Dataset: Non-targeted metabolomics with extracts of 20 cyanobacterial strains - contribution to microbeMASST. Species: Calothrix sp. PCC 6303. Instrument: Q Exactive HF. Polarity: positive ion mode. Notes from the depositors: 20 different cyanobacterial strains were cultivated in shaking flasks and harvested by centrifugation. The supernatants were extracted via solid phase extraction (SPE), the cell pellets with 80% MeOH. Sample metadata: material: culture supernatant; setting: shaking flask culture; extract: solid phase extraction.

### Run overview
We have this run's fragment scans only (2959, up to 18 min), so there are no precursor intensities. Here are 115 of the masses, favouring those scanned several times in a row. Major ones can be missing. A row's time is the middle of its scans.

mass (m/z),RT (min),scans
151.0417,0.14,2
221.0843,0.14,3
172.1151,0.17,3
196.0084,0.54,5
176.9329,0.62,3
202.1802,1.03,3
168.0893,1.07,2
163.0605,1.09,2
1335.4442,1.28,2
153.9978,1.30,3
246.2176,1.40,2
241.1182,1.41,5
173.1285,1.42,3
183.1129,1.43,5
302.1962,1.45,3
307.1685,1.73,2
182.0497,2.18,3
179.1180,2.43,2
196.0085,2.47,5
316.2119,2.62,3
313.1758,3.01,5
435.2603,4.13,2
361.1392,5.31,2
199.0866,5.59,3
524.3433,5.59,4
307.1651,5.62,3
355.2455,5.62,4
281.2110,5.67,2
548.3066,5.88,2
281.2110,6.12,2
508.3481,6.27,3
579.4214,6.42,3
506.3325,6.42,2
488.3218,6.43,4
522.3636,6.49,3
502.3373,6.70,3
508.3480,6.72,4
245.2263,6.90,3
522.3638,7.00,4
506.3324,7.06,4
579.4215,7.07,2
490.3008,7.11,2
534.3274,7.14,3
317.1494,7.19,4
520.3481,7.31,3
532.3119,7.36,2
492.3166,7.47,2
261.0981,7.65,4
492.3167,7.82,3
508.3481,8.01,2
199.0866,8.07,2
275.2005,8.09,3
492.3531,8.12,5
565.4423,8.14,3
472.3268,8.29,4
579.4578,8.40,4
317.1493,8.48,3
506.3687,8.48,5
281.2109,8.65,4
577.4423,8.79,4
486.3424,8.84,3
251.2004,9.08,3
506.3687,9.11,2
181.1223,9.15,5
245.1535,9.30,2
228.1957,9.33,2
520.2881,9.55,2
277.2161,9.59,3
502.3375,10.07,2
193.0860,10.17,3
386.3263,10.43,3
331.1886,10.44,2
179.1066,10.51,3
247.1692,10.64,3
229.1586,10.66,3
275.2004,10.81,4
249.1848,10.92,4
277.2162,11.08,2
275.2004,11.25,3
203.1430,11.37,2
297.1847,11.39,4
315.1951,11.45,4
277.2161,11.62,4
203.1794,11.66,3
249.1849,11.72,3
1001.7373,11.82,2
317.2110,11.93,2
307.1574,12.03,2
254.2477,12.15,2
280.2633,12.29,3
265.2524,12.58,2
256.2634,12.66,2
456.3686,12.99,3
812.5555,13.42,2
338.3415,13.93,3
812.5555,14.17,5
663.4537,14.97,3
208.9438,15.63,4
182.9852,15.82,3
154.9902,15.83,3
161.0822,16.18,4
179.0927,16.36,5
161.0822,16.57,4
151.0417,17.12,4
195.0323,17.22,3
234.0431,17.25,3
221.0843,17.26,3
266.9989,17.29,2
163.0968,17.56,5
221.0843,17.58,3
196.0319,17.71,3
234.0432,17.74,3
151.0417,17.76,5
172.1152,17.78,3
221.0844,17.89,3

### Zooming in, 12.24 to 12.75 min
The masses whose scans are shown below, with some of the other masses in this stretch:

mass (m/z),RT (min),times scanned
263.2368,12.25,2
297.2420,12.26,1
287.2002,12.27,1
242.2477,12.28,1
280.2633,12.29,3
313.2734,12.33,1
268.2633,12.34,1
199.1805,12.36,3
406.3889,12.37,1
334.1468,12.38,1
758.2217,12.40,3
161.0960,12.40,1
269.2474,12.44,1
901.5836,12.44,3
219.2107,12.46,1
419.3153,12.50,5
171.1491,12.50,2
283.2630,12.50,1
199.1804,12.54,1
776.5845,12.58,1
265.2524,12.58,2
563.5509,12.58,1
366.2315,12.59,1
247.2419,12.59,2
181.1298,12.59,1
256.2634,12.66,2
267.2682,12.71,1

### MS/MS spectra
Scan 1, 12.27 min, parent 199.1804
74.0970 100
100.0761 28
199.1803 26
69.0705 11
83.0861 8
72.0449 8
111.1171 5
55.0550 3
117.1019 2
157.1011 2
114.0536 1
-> Ion C11H23N2O+, likely [M+H]+ of C11H22N2O; structure open. Estimated probability 0.96.
Fragment ions:
199.1803: C11H23N2O+ precursor
111.1171: C8H15+ (C3H8N2O lost)
100.0761: C5H10NO+ (C6H13N lost)
83.0861: C6H11+ (C5H12N2O lost)
74.0970: C4H12N+ (C7H11NO lost)
72.0449: C3H6NO+ (C8H17N lost)
69.0705: C5H9+ (C6H14N2O lost)
Ranked candidates for C11H22N2O [M+H]+:
0.20 3-cyclohexyl-1,1-diethylurea, CCN(CC)C(=O)NC1CCCCC1
0.80 something else

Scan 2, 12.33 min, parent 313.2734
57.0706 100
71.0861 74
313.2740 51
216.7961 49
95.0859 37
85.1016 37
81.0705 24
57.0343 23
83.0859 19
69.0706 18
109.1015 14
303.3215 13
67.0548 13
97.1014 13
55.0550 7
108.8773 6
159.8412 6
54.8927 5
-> Likely the lipid MG 16:0 (C19H38O4, [M+H-H2O]+). Estimated probability 0.82.
Fragment ions:
313.2740: C19H37O3+ precursor
109.1015: C8H13+
97.1014: C7H13+
95.0859: C7H11+
85.1016: C6H13+
83.0859: C6H11+
81.0705: C6H9+
71.0861: C5H11+
69.0706: C5H9+
67.0548: C5H7+
57.0706: C4H9+
57.0343: C3H5O+
55.0550: C4H7+

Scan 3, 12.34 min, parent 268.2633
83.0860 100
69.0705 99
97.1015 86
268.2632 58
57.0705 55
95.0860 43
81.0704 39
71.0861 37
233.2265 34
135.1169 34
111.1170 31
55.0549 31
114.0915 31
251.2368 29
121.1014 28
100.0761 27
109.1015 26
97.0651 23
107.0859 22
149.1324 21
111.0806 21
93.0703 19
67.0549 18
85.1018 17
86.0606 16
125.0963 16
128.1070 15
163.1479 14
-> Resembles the [M+H]+ spectrum of FA 18:1 amide (m/z 282.2791); the precursor differs by -CH2. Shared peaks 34, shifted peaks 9. Ion C17H34NO+, neutral C17H33NO. Likely change: one CH2 fewer (demethylated form or lower homolog).
Fragment ions:
268.2632: C17H34NO+ precursor
251.2368: C17H31O+ (NH3 lost)
233.2265: C17H29+ (H2O + NH3 lost)
135.1169: C10H15+
128.1070: C7H14NO+ (C10H20 lost)
125.0963: C8H13O+ (C9H21N lost)
121.1014: C9H13+
114.0915: C6H12NO+ (C11H22 lost)
111.1170: C8H15+ (C9H19NO lost)
111.0806: C7H11O+ (C10H23N lost)
109.1015: C8H13+ (C9H21NO lost)
107.0859: C8H11+
100.0761: C5H10NO+ (C12H24 lost)
97.1015: C7H13+ (C10H21NO lost)
97.0651: C6H9O+ (C11H25N lost)
95.0860: C7H11+ (C10H23NO lost)
93.0703: C7H9+
86.0606: C4H8NO+ (C13H26 lost)
85.1018: C6H13+ (C11H21NO lost)
83.0860: C6H11+ (C11H23NO lost)
81.0704: C6H9+ (C11H25NO lost)
71.0861: C5H11+ (C12H23NO lost)
69.0705: C5H9+ (C12H25NO lost)
67.0549: C5H7+
57.0705: C4H9+
55.0549: C4H7+

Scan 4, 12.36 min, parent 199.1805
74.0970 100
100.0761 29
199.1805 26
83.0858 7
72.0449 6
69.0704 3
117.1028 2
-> Ion C11H23N2O+, likely [M+H]+ of C11H22N2O; structure open. Estimated probability 0.96.
Fragment ions:
199.1805: C11H23N2O+ precursor
100.0761: C5H10NO+ (C6H13N lost)
83.0858: C6H11+ (C5H12N2O lost)
74.0970: C4H12N+ (C7H11NO lost)
72.0449: C3H6NO+ (C8H17N lost)
Ranked candidates for C11H22N2O [M+H]+:
0.20 3-cyclohexyl-1,1-diethylurea, CCN(CC)C(=O)NC1CCCCC1
0.80 something else

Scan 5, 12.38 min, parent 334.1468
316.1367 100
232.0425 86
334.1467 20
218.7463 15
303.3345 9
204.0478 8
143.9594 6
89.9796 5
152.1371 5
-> Ion C18H24NO3S+, likely [M+H]+ of C18H23NO3S; structure open. Estimated probability 0.77.
Fragment ions:
334.1467: C18H24NO3S+ precursor
316.1367: C18H22NO2S+ (H2O lost)
232.0425: C12H10NO2S+ (C6H14O lost)
204.0478: C11H10NOS+ (C7H14O2 lost)

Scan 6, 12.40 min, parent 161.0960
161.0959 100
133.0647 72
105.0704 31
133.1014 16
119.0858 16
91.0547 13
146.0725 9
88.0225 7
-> Ion formula C11H13O+; adduct and structure open. Estimated probability 1.00.
Fragment ions:
161.0959: C11H13O+ precursor
146.0725: C10H10O+•
133.1014: C10H13+ (CO lost)
133.0647: C9H9O+ (C2H4 lost)
119.0858: C9H11+ (C2H2O lost)
105.0704: C8H9+ (C3H4O lost)
91.0547: C7H7+ (C4H6O lost)

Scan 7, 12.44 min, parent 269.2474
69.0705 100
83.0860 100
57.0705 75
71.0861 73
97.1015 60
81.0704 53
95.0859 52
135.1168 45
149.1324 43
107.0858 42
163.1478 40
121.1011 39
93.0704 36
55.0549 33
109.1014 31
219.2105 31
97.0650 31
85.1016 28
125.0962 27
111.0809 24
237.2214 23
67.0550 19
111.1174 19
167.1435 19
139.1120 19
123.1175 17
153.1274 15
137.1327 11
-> Ion formula C17H33O2+; adduct and structure open. Estimated probability 1.00.
Fragment ions:
237.2214: C16H29O+ (CH4O lost)
219.2105: C16H27+
167.1435: C11H19O+ (C6H14O lost)
153.1274: C10H17O+ (C7H16O lost)
139.1120: C9H15O+ (C8H18O lost)
137.1327: C10H17+ (C7H16O2 lost)
135.1168: C10H15+
125.0962: C8H13O+ (C9H20O lost)
123.1175: C9H15+ (C8H18O2 lost)
121.1011: C9H13+
111.1174: C8H15+ (C9H18O2 lost)
111.0809: C7H11O+ (C10H22O lost)
109.1014: C8H13+ (C9H20O2 lost)
107.0858: C8H11+
97.1015: C7H13+ (C10H20O2 lost)
97.0650: C6H9O+ (C11H24O lost)
95.0859: C7H11+ (C10H22O2 lost)
93.0704: C7H9+
85.1016: C6H13+ (C11H20O2 lost)
83.0860: C6H11+ (C11H22O2 lost)
81.0704: C6H9+ (C11H24O2 lost)
71.0861: C5H11+ (C12H22O2 lost)
69.0705: C5H9+
67.0550: C5H7+
57.0705: C4H9+
55.0549: C4H7+
Ranked candidates for C17H34O3 [M+H-H2O]+:
0.07 methyl 7-hydroxyhexadecanoate, CCCCCCCCCC(O)CCCCCC(=O)OC
0.07 methyl 10-hydroxyhexadecanoate, CCCCCCC(O)CCCCCCCCC(=O)OC
0.06 methyl 8-hydroxyhexadecanoate, CCCCCCCCC(O)CCCCCCC(=O)OC
0.05 methyl 6-hydroxyhexadecanoate, CCCCCCCCCCC(O)CCCCC(=O)OC
0.03 methyl 9-hydroxyhexadecanoate, CCCCCCCC(O)CCCCCCCC(=O)OC
0.72 something else

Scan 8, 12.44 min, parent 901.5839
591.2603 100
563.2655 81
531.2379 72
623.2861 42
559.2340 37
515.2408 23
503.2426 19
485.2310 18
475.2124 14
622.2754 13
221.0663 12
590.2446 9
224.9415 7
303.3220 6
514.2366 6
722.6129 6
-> Ion C56H77N4O6+, likely [M+H]+ of C56H76N4O6; structure open. Estimated probability 0.93. Class: Tetrapyrroles and derivatives.
Fragment ions:
623.2861: C36H39N4O6+
591.2603: C35H35N4O5+
563.2655: C34H35N4O4+
559.2340: C34H31N4O4+
531.2379: C30H33N3O6+•
485.2310: C29H31N3O4+•

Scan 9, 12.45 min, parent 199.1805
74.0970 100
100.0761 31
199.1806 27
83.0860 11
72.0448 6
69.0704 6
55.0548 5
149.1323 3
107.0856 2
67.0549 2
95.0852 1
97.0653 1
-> Ion C11H23N2O+, likely [M+H]+ of C11H22N2O; structure open. Estimated probability 0.96.
Fragment ions:
199.1806: C11H23N2O+ precursor
100.0761: C5H10NO+ (C6H13N lost)
83.0860: C6H11+ (C5H12N2O lost)
74.0970: C4H12N+ (C7H11NO lost)
72.0448: C3H6NO+ (C8H17N lost)
69.0704: C5H9+ (C6H14N2O lost)
55.0548: C4H7+ (C7H16N2O lost)
Ranked candidates for C11H22N2O [M+H]+:
0.20 3-cyclohexyl-1,1-diethylurea, CCN(CC)C(=O)NC1CCCCC1
0.80 something else

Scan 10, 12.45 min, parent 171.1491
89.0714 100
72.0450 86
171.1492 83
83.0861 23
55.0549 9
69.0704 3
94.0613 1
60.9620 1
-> Ion C9H19N2O+, likely [M+H]+ of C9H18N2O; structure open. Estimated probability 0.90.
Fragment ions:
171.1492: C9H19N2O+ precursor
89.0714: C3H9N2O+ (C6H10 lost)
83.0861: C6H11+ (C3H8N2O lost)
72.0450: C3H6NO+ (C6H13N lost)
55.0549: C4H7+ (C5H12N2O lost)
Ranked candidates for C9H18N2O [M+H]+:
0.28 3-Cyclohexyl-1,1-dimethylurea, CN(C)C(=O)NC1CCCCC1
0.72 something else

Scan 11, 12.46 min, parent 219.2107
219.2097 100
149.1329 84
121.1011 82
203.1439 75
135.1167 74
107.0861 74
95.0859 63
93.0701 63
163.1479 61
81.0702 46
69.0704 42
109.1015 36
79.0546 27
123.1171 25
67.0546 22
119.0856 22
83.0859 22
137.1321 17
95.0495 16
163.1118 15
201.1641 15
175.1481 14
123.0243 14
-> Ion formula C16H27+; adduct and structure open. Estimated probability 1.00.
Fragment ions:
219.2097: C16H27+ precursor
175.1481: C13H19+ (C3H8 lost)
163.1479: C12H19+ (C4H8 lost)
149.1329: C11H17+ (C5H10 lost)
137.1321: C10H17+ (C6H10 lost)
135.1167: C10H15+ (C6H12 lost)
123.1171: C9H15+ (C7H12 lost)
121.1011: C9H13+ (C7H14 lost)
119.0856: C9H11+ (C7H16 lost)
109.1015: C8H13+ (C8H14 lost)
107.0861: C8H11+ (C8H16 lost)
95.0859: C7H11+ (C9H16 lost)
93.0701: C7H9+ (C9H18 lost)
83.0859: C6H11+ (C10H16 lost)
81.0702: C6H9+ (C10H18 lost)
79.0546: C6H7+ (C10H20 lost)
69.0704: C5H9+ (C11H18 lost)
67.0546: C5H7+ (C11H20 lost)

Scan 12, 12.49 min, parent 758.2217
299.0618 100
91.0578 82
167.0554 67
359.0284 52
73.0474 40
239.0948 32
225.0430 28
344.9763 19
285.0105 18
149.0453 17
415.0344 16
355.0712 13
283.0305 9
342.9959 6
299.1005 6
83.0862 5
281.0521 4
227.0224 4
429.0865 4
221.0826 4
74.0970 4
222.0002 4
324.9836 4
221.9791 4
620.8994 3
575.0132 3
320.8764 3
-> Likely siloxane background ion. Estimated probability 0.95.

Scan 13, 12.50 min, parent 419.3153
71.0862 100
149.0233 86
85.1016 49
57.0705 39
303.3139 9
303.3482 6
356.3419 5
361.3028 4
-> By mass alone: 149.0233 C8H5O3+, 85.1016 C6H13+. No confident formula. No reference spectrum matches.

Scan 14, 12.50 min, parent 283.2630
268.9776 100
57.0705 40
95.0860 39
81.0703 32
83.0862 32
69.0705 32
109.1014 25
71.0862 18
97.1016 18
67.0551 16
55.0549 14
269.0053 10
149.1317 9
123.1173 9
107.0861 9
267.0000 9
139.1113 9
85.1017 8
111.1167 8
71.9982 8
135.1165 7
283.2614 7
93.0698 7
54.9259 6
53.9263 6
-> Ion formula C18H35O2+; adduct and structure open. Estimated probability 1.00.
Fragment ions:
283.2614: C18H35O2+ precursor
139.1113: C9H15O+ (C9H20O lost)
135.1165: C10H15+
123.1173: C9H15+ (C9H20O2 lost)
111.1167: C8H15+ (C10H20O2 lost)
109.1014: C8H13+ (C10H22O2 lost)
107.0861: C8H11+
97.1016: C7H13+ (C11H22O2 lost)
95.0860: C7H11+ (C11H24O2 lost)
93.0698: C7H9+
85.1017: C6H13+ (C12H22O2 lost)
83.0862: C6H11+
81.0703: C6H9+
71.0862: C5H11+
69.0705: C5H9+
67.0551: C5H7+
57.0705: C4H9+
55.0549: C4H7+

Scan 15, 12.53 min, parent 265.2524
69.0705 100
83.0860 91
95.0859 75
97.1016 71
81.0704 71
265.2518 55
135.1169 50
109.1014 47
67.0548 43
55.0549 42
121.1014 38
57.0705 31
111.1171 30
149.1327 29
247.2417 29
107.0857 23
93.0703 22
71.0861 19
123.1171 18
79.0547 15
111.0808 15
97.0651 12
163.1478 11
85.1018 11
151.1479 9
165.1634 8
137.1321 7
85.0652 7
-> Ion formula C18H33O+; adduct and structure open. Estimated probability 1.00.
Fragment ions:
265.2518: C18H33O+ precursor
247.2417: C18H31+ (H2O lost)
165.1634: C12H21+ (C6H12O lost)
163.1478: C12H19+ (C6H14O lost)
151.1479: C11H19+ (C7H14O lost)
149.1327: C11H17+ (C7H16O lost)
137.1321: C10H17+ (C8H16O lost)
135.1169: C10H15+ (C8H18O lost)
123.1171: C9H15+ (C9H18O lost)
121.1014: C9H13+ (C9H20O lost)
111.1171: C8H15+ (C10H18O lost)
111.0808: C7H11O+ (C11H22 lost)
109.1014: C8H13+ (C10H20O lost)
107.0857: C8H11+ (C10H22O lost)
97.1016: C7H13+ (C11H20O lost)
97.0651: C6H9O+ (C12H24 lost)
95.0859: C7H11+ (C11H22O lost)
93.0703: C7H9+ (C11H24O lost)
85.1018: C6H13+ (C12H20O lost)
85.0652: C5H9O+ (C13H24 lost)
83.0860: C6H11+ (C12H22O lost)
81.0704: C6H9+ (C12H24O lost)
79.0547: C6H7+ (C12H26O lost)
71.0861: C5H11+ (C13H22O lost)
69.0705: C5H9+ (C13H24O lost)
67.0548: C5H7+ (C13H26O lost)
57.0705: C4H9+
55.0549: C4H7+

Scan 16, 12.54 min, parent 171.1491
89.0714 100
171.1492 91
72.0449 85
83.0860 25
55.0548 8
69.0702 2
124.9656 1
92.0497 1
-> Ion C9H19N2O+, likely [M+H]+ of C9H18N2O; structure open. Estimated probability 0.91.
Fragment ions:
171.1492: C9H19N2O+ precursor
89.0714: C3H9N2O+ (C6H10 lost)
83.0860: C6H11+ (C3H8N2O lost)
72.0449: C3H6NO+ (C6H13N lost)
55.0548: C4H7+ (C5H12N2O lost)
Ranked candidates for C9H18N2O [M+H]+:
0.28 3-Cyclohexyl-1,1-dimethylurea, CN(C)C(=O)NC1CCCCC1
0.72 something else

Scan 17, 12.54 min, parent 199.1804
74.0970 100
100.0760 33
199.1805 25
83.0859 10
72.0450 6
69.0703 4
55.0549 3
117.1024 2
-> Ion C11H23N2O+, likely [M+H]+ of C11H22N2O; structure open. Estimated probability 0.96. Class: Organic carbonic acids and derivatives.
Fragment ions:
199.1805: C11H23N2O+ precursor
100.0760: C5H10NO+ (C6H13N lost)
83.0859: C6H11+ (C5H12N2O lost)
74.0970: C4H12N+ (C7H11NO lost)
72.0450: C3H6NO+ (C8H17N lost)
Ranked candidates for C11H22N2O [M+H]+:
0.20 3-cyclohexyl-1,1-diethylurea, CCN(CC)C(=O)NC1CCCCC1
0.80 something else

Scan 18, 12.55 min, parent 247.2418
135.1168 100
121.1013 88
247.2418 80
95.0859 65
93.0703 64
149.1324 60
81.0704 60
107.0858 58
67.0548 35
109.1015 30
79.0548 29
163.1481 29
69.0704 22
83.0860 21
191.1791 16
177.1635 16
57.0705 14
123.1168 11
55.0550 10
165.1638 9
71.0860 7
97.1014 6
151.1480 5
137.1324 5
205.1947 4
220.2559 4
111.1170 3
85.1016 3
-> Ion formula C18H31+; adduct and structure open. Estimated probability 1.00.
Fragment ions:
247.2418: C18H31+ precursor
205.1947: C15H25+ (C3H6 lost)
191.1791: C14H23+ (C4H8 lost)
177.1635: C13H21+ (C5H10 lost)
165.1638: C12H21+ (C6H10 lost)
163.1481: C12H19+ (C6H12 lost)
151.1480: C11H19+ (C7H12 lost)
149.1324: C11H17+ (C7H14 lost)
137.1324: C10H17+ (C8H14 lost)
135.1168: C10H15+ (C8H16 lost)
123.1168: C9H15+ (C9H16 lost)
121.1013: C9H13+ (C9H18 lost)
109.1015: C8H13+ (C10H18 lost)
107.0858: C8H11+ (C10H20 lost)
97.1014: C7H13+ (C11H18 lost)
95.0859: C7H11+ (C11H20 lost)
93.0703: C7H9+ (C11H22 lost)
83.0860: C6H11+ (C12H20 lost)
81.0704: C6H9+ (C12H22 lost)
79.0548: C6H7+ (C12H24 lost)
71.0860: C5H11+ (C13H20 lost)
69.0704: C5H9+ (C13H22 lost)
67.0548: C5H7+ (C13H24 lost)
57.0705: C4H9+ (C14H22 lost)
55.0550: C4H7+ (C14H24 lost)

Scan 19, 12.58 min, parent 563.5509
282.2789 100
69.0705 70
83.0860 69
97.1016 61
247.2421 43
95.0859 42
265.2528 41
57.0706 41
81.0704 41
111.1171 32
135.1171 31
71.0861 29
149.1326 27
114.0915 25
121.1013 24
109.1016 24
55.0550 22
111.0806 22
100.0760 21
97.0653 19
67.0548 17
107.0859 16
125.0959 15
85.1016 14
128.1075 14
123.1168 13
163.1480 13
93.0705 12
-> Ion formula C36H71N2O2+; adduct and structure open. Estimated probability 1.00.
Fragment ions:
282.2789: C18H36NO+
265.2528: C18H33O+
247.2421: C18H31+
163.1480: C12H19+
149.1326: C11H17+
135.1171: C10H15+
128.1075: C7H14NO+
125.0959: C8H13O+
123.1168: C9H15+
121.1013: C9H13+
114.0915: C6H12NO+
111.1171: C8H15+
111.0806: C7H11O+
109.1016: C8H13+
107.0859: C8H11+
100.0760: C5H10NO+
97.1016: C7H13+
97.0653: C6H9O+
95.0859: C7H11+
93.0705: C7H9+
85.1016: C6H13+
83.0860: C6H11+
81.0704: C6H9+
71.0861: C5H11+
69.0705: C5H9+
67.0548: C5H7+
57.0706: C4H9+
55.0550: C4H7+

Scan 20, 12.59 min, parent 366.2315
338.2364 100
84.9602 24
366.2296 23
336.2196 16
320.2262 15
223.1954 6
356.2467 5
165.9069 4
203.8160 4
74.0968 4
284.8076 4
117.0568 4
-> Neutral losses: CO to 338.2364, CH2O2 to 320.2262. No confident formula. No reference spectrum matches.

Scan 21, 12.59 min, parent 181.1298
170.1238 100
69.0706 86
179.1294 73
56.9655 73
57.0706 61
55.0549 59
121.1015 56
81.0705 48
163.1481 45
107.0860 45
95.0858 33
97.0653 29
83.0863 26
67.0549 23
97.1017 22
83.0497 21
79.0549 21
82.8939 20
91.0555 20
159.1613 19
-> By mass alone: 97.1017 C7H13+. No confident formula. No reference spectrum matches.

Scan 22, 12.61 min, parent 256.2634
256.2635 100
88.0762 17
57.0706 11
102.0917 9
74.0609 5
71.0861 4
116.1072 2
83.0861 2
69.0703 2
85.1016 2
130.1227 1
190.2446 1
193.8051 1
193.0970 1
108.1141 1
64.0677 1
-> [M+H]+ of C16H33NO; probably Palmitamide, CCCCCCCCCCCCCCCC(N)=O or a near isomer. Estimated probability 0.87. Class: Fatty Acyls.
Fragment ions:
256.2635: C16H34NO+ precursor
130.1227: C7H16NO+ (C9H18 lost)
116.1072: C6H14NO+ (C10H20 lost)
102.0917: C5H12NO+ (C11H22 lost)
88.0762: C4H10NO+ (C12H24 lost)
85.1016: C6H13+ (C10H21NO lost)
83.0861: C6H11+ (C10H23NO lost)
74.0609: C3H8NO+ (C13H26 lost)
71.0861: C5H11+ (C11H23NO lost)
69.0703: C5H9+ (C11H25NO lost)
57.0706: C4H9+ (C12H25NO lost)

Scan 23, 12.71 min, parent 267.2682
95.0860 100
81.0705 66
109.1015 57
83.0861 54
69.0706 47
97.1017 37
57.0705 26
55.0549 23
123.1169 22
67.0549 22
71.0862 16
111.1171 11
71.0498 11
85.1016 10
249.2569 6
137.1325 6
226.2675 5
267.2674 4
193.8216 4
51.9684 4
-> Ion formula C18H35O+; adduct and structure open. Estimated probability 1.00.
Fragment ions:
267.2674: C18H35O+ precursor
137.1325: C10H17+ (C8H18O lost)
123.1169: C9H15+ (C9H20O lost)
111.1171: C8H15+ (C10H20O lost)
109.1015: C8H13+ (C10H22O lost)
97.1017: C7H13+ (C11H22O lost)
95.0860: C7H11+ (C11H24O lost)
85.1016: C6H13+ (C12H22O lost)
83.0861: C6H11+ (C12H24O lost)
81.0705: C6H9+ (C12H26O lost)
71.0862: C5H11+ (C13H24O lost)
71.0498: C4H7O+ (C14H28 lost)
69.0706: C5H9+ (C13H26O lost)
67.0549: C5H7+
57.0705: C4H9+
55.0549: C4H7+

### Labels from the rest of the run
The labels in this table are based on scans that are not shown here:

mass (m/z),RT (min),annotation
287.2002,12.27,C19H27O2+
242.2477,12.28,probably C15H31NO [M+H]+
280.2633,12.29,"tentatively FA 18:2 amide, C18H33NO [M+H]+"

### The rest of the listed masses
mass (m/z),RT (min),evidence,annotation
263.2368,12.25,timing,probably [M+H-NH3]+ of the molecule that gives 280.2633 (tentatively FA 18:2 amide)
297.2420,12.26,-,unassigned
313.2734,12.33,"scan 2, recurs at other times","likely MG 16:0, C19H38O4 [M+H-H2O]+ (perhaps background, or a peak's tail)"
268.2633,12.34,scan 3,probably C17H33NO [M+H]+
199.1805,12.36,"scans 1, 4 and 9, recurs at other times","probably C11H22N2O [M+H]+ (perhaps background, or a peak's tail)"
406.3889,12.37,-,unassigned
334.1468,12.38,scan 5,probably C18H23NO3S [M+H]+
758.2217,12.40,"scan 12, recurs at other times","probably a siloxane background ion (perhaps background, or a peak's tail)"
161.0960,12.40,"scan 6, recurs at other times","C11H13O+ (perhaps background, or a peak's tail)"
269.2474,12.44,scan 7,C17H33O2+
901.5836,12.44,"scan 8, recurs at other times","probably C56H76N4O6 [M+H]+ (perhaps background, or a peak's tail)"
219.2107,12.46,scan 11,C16H27+
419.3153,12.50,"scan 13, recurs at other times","unassigned (perhaps background, or a peak's tail)"
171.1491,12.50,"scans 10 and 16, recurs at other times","probably C9H18N2O [M+H]+ (perhaps background, or a peak's tail)"
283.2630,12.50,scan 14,C18H35O2+
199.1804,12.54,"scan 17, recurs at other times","probably C11H22N2O [M+H]+ (perhaps background, or a peak's tail)"
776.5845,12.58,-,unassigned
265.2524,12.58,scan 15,C18H33O+
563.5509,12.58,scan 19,C36H71N2O2+
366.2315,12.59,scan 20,unassigned
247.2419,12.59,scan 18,C18H31+
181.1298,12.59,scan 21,unassigned
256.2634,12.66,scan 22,"likely Palmitamide or an isomer, C16H33NO [M+H]+, usually a lab contaminant"
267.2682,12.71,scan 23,C18H35O+

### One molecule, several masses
- At 12.29 min, 2 masses probably come from one molecule, tentatively FA 18:2 amide (C18H33NO): 280.2633 [M+H]+ and 263.2368 [M+H-NH3]+.